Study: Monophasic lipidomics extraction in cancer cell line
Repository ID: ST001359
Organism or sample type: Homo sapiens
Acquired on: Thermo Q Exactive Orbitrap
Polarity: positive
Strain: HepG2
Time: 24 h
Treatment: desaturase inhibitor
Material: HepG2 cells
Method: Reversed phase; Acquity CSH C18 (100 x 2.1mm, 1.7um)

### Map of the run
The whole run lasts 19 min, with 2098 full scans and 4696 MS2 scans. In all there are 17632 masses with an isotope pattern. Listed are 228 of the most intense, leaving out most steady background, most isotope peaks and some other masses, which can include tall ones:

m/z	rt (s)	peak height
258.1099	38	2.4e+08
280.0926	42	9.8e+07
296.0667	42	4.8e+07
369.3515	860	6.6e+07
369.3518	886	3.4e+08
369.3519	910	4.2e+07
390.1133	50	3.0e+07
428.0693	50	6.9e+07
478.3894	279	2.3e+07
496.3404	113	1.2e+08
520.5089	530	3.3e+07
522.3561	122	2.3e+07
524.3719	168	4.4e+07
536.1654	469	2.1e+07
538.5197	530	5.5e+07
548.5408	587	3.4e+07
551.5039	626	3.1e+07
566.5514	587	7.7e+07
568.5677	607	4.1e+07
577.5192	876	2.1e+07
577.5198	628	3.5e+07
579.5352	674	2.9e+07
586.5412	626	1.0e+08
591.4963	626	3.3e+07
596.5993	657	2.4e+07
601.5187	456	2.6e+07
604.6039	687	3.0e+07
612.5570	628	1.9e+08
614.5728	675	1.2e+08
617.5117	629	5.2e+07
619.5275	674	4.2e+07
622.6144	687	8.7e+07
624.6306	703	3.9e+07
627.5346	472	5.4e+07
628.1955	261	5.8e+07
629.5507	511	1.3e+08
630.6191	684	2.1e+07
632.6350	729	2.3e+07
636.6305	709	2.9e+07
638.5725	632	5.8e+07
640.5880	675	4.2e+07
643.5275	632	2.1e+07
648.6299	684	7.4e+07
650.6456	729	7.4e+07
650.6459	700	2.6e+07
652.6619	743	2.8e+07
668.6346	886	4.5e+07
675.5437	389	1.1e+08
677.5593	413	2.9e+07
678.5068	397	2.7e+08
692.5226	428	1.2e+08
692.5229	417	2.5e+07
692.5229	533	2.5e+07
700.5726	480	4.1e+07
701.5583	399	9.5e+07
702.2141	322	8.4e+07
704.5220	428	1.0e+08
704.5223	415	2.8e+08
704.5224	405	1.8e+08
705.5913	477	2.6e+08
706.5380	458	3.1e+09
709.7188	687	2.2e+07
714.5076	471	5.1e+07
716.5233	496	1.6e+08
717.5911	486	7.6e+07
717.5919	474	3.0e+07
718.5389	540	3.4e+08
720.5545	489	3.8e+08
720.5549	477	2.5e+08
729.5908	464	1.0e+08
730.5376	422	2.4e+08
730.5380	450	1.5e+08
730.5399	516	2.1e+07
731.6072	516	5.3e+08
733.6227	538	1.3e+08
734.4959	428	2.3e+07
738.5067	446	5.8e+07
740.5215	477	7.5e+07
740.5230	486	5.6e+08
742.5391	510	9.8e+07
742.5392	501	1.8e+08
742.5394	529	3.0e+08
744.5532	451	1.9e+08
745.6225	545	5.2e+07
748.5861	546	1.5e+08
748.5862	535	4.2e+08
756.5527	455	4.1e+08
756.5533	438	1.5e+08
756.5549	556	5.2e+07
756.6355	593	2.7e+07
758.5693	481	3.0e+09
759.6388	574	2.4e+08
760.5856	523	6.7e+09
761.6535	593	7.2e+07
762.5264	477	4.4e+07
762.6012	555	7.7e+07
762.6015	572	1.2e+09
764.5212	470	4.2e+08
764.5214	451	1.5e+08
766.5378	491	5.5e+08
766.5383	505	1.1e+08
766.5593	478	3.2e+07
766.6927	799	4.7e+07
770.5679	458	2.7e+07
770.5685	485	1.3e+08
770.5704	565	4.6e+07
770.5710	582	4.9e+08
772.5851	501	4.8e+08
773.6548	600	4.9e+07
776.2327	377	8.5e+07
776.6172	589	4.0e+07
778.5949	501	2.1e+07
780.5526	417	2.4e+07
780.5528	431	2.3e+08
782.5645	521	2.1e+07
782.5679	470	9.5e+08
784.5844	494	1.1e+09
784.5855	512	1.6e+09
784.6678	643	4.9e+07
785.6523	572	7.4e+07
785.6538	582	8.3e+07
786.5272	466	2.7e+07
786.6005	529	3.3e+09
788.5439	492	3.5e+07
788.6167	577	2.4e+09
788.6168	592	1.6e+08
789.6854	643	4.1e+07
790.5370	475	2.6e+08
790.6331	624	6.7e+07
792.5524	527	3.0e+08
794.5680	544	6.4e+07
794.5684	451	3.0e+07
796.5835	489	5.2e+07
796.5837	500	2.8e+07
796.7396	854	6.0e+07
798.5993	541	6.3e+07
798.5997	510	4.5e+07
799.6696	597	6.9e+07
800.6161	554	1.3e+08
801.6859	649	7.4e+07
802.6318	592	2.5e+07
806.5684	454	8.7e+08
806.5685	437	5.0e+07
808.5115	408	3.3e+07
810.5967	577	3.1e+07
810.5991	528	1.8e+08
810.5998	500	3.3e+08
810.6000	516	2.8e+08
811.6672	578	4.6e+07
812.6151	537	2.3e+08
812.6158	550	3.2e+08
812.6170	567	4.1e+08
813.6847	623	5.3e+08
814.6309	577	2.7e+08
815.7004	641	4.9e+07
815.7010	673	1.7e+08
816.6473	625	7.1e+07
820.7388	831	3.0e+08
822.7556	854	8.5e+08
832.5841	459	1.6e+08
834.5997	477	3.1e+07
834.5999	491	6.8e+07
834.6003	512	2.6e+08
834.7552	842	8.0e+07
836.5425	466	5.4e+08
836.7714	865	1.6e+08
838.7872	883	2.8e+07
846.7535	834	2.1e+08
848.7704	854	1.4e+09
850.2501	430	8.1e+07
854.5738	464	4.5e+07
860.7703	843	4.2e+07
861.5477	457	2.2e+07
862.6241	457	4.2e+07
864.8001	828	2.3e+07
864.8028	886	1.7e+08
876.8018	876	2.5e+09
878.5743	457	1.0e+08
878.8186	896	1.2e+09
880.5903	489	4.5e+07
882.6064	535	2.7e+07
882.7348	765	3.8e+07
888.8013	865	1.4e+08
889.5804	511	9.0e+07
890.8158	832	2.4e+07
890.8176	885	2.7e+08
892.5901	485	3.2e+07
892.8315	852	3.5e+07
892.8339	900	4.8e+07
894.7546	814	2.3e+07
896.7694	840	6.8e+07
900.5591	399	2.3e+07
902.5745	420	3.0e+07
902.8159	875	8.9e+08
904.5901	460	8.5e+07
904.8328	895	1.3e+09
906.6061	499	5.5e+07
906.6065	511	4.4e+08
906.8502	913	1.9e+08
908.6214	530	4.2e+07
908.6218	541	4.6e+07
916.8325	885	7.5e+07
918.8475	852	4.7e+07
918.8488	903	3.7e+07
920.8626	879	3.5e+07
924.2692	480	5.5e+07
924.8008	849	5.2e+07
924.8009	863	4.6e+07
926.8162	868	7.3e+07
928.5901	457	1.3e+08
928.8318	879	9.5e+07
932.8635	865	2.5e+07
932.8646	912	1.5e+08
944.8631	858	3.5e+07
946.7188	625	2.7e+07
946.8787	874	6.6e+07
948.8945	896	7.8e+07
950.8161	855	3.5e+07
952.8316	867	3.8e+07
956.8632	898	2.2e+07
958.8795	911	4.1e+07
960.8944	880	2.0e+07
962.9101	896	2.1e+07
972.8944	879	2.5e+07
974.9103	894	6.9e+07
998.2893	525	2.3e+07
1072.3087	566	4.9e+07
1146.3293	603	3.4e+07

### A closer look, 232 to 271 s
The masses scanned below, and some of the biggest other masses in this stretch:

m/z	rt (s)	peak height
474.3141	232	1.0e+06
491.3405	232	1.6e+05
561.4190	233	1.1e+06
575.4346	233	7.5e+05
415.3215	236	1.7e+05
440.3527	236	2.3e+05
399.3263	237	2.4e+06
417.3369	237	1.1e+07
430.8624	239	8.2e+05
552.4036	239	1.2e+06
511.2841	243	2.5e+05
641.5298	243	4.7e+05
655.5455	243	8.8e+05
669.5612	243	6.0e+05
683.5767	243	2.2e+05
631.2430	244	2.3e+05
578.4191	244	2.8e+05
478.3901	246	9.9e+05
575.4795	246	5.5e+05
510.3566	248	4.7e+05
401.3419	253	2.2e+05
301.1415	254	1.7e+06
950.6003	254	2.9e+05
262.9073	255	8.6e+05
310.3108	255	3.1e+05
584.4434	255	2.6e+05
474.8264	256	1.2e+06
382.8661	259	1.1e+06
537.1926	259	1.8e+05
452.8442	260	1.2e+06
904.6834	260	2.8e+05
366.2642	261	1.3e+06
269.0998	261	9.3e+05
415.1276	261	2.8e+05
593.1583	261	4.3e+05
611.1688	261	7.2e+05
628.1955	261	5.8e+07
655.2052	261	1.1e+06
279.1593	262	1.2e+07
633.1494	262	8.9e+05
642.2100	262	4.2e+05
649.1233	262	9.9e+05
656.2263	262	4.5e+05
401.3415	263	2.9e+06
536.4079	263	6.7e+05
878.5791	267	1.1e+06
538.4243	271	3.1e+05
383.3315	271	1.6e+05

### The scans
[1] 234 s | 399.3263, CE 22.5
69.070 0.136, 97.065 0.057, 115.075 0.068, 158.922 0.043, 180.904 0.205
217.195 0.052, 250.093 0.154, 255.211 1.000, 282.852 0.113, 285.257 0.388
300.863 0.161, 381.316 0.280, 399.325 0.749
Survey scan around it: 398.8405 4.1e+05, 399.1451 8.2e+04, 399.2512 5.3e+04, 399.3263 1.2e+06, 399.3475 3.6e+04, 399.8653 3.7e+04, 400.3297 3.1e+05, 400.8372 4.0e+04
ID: Composition C27H43O2+; not identified further.
Fragment ions:
  69.070 C5H9+
  97.065 C6H9O+
  115.075 C6H11O2+
  217.195 C16H25+
  255.211 C19H27+
  285.257 C21H33+
  381.316 C27H41O+ (H2O lost)
  399.325 C27H43O2+ (precursor)

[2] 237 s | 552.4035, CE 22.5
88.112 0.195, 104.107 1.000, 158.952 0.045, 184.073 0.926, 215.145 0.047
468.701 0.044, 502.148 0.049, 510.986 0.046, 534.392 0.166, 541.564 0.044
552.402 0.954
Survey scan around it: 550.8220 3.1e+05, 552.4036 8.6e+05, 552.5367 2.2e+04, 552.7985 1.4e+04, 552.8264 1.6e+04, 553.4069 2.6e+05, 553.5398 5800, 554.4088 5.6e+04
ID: lysophosphatidylcholine; LPC 20:0; C28H58NO7P; [M+H]+. The spectrum gives chain length, not branching or attachment site.
Fragment ions:
  88.112 C5H14N+
  104.107 C5H14NO+
  184.073 C5H15NO4P+
  534.392 C28H57NO6P+ (H2O lost)
  552.402 C28H59NO7P+ (precursor)

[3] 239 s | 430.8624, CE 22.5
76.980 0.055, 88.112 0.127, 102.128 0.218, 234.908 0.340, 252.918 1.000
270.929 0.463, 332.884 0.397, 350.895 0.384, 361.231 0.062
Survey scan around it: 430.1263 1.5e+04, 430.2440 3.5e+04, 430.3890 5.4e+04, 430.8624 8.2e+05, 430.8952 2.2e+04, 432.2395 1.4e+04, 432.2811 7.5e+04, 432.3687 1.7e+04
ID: Likely inorganic or metal-containing ion.

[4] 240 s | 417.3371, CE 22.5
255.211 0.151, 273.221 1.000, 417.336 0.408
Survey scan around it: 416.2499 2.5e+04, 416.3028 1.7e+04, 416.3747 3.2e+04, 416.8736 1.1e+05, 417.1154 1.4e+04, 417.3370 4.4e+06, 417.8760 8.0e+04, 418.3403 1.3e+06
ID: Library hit: Tigogenin; C27H44O3; [M+H]+; CC1CCC2(OC1)OC1CC3C4CCC5CC(O)CCC5(C)C4CCC3(C)C1C2C. Stereochemistry is not determined.
Fragment ions:
  255.211 C19H27+
  273.221 C19H29O+
  417.336 C27H45O3+ (precursor)

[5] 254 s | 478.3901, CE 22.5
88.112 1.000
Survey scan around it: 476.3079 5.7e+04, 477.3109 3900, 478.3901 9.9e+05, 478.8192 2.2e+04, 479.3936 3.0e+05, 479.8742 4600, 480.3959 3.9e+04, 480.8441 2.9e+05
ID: Composition C29H52NO4+; not identified further.
Fragment ions:
  88.112 C5H14N+

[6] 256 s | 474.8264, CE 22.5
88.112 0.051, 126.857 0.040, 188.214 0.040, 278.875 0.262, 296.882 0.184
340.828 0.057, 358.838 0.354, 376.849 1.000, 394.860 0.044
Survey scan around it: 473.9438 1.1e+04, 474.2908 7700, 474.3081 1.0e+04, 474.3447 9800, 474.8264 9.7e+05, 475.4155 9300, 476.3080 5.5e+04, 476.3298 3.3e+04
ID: Likely inorganic or metal-containing ion.

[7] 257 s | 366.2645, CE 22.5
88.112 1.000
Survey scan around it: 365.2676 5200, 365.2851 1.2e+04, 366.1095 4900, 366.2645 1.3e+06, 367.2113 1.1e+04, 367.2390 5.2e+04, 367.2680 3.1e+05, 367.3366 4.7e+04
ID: Best ion formula, uncertain: C21H36NO4+. This scan alone may not settle the call.
Fragment ions:
  88.112 C5H14N+

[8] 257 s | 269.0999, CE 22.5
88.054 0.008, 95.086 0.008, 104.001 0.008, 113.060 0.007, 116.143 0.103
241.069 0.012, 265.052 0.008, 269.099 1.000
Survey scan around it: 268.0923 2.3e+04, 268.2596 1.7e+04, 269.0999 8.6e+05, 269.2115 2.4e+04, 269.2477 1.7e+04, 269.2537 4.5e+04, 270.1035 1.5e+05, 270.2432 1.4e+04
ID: Mass differences fit C2H4 to 241.069. Fragments with one fitting formula: 95.086 C7H11+. No confident formula. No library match.

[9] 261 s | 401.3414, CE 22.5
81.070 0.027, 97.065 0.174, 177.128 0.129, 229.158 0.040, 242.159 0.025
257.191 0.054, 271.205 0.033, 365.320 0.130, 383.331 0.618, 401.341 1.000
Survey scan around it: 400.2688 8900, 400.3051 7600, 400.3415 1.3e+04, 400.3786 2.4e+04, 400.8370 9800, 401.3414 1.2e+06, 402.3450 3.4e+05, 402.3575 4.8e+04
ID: Composition C27H45O2+; not identified further. Likely class: Steroids and steroid derivatives.
Fragment ions:
  81.070 C6H9+
  97.065 C6H9O+
  177.128 C12H17O+
  229.158 C16H21O+
  257.191 C18H25O+
  271.205 C19H27O+
  365.320 C27H41+ (2 H2O lost)
  383.331 C27H43O+ (H2O lost)
  401.341 C27H45O2+ (precursor)

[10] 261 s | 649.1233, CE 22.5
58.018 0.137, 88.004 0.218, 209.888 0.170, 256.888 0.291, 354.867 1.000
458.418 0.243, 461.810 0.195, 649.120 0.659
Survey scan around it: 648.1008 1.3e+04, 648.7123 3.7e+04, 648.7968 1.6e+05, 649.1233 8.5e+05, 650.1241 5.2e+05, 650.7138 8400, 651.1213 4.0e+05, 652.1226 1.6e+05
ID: Likely inorganic or metal-containing ion.

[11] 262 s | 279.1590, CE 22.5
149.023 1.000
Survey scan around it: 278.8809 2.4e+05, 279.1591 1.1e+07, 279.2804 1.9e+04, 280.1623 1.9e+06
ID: Tentatively Dibutyl phthalate, CCCCOC(=O)c1ccccc1C(=O)OCCCC or a related isomer (C16H22O4, [M+H]+). Likely class: Benzene and substituted derivatives.
Ranked candidates for C16H22O4 [M+H]+:
  Dibutyl phthalate, CCCCOC(=O)c1ccccc1C(=O)OCCCC, p=38%
  Butyl isobutyl phthalate, CCCCOC(=O)c1ccccc1C(=O)OCC(C)C, p=8%
  Octyl hydrogen phthalate, CCCCCCCCOC(=O)c1ccccc1C(=O)O, p=4%
  none of these, p=50%
Fragment ions:
  149.023 C8H5O3+

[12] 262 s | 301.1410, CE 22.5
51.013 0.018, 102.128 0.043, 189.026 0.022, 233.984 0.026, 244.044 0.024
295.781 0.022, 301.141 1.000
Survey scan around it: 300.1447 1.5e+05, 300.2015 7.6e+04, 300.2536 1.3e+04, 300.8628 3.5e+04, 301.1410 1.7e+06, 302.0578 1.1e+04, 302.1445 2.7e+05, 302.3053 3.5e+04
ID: Composition C16H22NaO4+; not identified further. This ion alone may not settle the call.

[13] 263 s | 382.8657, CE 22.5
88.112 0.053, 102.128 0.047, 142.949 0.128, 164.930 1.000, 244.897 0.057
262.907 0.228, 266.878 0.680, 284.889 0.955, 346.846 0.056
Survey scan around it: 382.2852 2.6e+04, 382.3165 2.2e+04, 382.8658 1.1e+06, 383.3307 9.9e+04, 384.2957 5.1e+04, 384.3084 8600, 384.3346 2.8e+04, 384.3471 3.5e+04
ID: Likely inorganic or metal-containing ion.

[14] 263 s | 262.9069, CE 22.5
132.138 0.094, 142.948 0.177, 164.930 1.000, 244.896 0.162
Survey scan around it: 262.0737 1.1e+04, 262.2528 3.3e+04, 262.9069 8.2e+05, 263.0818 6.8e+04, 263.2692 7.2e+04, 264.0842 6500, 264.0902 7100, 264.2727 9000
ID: Likely inorganic or metal-containing ion.

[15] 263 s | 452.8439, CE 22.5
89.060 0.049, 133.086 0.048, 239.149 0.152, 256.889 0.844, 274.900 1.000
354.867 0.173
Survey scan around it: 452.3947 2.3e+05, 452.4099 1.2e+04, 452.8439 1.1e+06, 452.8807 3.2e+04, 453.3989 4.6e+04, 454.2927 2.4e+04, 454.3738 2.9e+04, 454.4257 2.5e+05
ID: Likely inorganic or metal-containing ion.

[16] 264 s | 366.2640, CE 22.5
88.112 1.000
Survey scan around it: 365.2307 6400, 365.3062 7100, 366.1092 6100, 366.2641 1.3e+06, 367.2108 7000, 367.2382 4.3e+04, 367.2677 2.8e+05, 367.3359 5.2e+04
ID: Best ion formula, uncertain: C21H36NO4+.
Fragment ions:
  88.112 C5H14N+

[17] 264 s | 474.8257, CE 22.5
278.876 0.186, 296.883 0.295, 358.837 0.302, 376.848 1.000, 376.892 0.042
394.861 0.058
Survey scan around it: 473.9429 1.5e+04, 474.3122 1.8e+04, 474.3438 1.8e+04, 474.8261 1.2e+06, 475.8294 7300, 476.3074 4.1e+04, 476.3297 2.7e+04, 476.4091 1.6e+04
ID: Likely inorganic or metal-containing ion.

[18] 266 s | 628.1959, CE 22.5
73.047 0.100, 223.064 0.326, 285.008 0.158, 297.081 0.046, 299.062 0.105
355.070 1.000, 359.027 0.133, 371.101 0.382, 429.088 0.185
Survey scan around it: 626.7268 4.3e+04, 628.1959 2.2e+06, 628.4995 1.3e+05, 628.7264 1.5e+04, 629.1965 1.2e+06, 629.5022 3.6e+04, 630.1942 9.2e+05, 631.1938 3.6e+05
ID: Likely siloxane background ion.

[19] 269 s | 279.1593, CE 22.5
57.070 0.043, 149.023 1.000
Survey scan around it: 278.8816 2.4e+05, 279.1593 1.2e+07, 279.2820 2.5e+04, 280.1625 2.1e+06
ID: Tentatively Dibutyl phthalate, CCCCOC(=O)c1ccccc1C(=O)OCCCC or a related isomer (C16H22O4, [M+H]+). Likely class: Benzene and substituted derivatives.
Ranked candidates for C16H22O4 [M+H]+:
  Dibutyl phthalate, CCCCOC(=O)c1ccccc1C(=O)OCCCC, p=38%
  Butyl isobutyl phthalate, CCCCOC(=O)c1ccccc1C(=O)OCC(C)C, p=9%
  Octyl hydrogen phthalate, CCCCCCCCOC(=O)c1ccccc1C(=O)O, p=5%
  Diisobutyl phthalate, CC(C)COC(=O)c1ccccc1C(=O)OCC(C)C, p=4%
  none of these, p=44%
Fragment ions:
  57.070 C4H9+
  149.023 C8H5O3+

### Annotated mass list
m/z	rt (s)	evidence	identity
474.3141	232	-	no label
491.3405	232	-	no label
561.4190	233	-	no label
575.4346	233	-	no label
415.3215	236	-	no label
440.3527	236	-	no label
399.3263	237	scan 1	C27H43O2+
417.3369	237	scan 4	putatively Tigogenin, C27H44O3 [M+H]+
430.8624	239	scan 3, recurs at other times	probably an inorganic or metal-containing ion (perhaps background, or a peak's tail)
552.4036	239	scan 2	LPC 20:0, C28H58NO7P [M+H]+
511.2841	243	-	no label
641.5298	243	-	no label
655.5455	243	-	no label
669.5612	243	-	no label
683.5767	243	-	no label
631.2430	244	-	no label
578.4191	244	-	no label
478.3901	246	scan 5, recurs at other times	C29H52NO4+ (perhaps background, or a peak's tail)
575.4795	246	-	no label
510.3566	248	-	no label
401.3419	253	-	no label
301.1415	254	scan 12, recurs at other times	probably C16H22NaO4+ (perhaps background, or a peak's tail)
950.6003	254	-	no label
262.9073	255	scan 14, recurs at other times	probably an inorganic or metal-containing ion (perhaps background, or a peak's tail)
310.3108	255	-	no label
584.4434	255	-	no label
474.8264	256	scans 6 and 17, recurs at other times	probably an inorganic or metal-containing ion (perhaps background, or a peak's tail)
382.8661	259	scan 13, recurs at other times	probably an inorganic or metal-containing ion (perhaps background, or a peak's tail)
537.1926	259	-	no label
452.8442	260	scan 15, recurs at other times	probably an inorganic or metal-containing ion (perhaps background, or a peak's tail)
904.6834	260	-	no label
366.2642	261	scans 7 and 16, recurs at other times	tentatively C21H36NO4+ (perhaps background, or a peak's tail)
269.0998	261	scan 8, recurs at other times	no label (perhaps background, or a peak's tail)
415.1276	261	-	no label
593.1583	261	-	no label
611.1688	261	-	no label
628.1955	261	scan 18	probably a siloxane background ion
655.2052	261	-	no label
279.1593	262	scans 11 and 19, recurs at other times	tentatively Dibutyl phthalate or an isomer, C16H22O4 [M+H]+, usually a lab contaminant (perhaps background, or a peak's tail)
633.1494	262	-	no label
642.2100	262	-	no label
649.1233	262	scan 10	probably an inorganic or metal-containing ion
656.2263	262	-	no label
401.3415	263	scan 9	C27H45O2+
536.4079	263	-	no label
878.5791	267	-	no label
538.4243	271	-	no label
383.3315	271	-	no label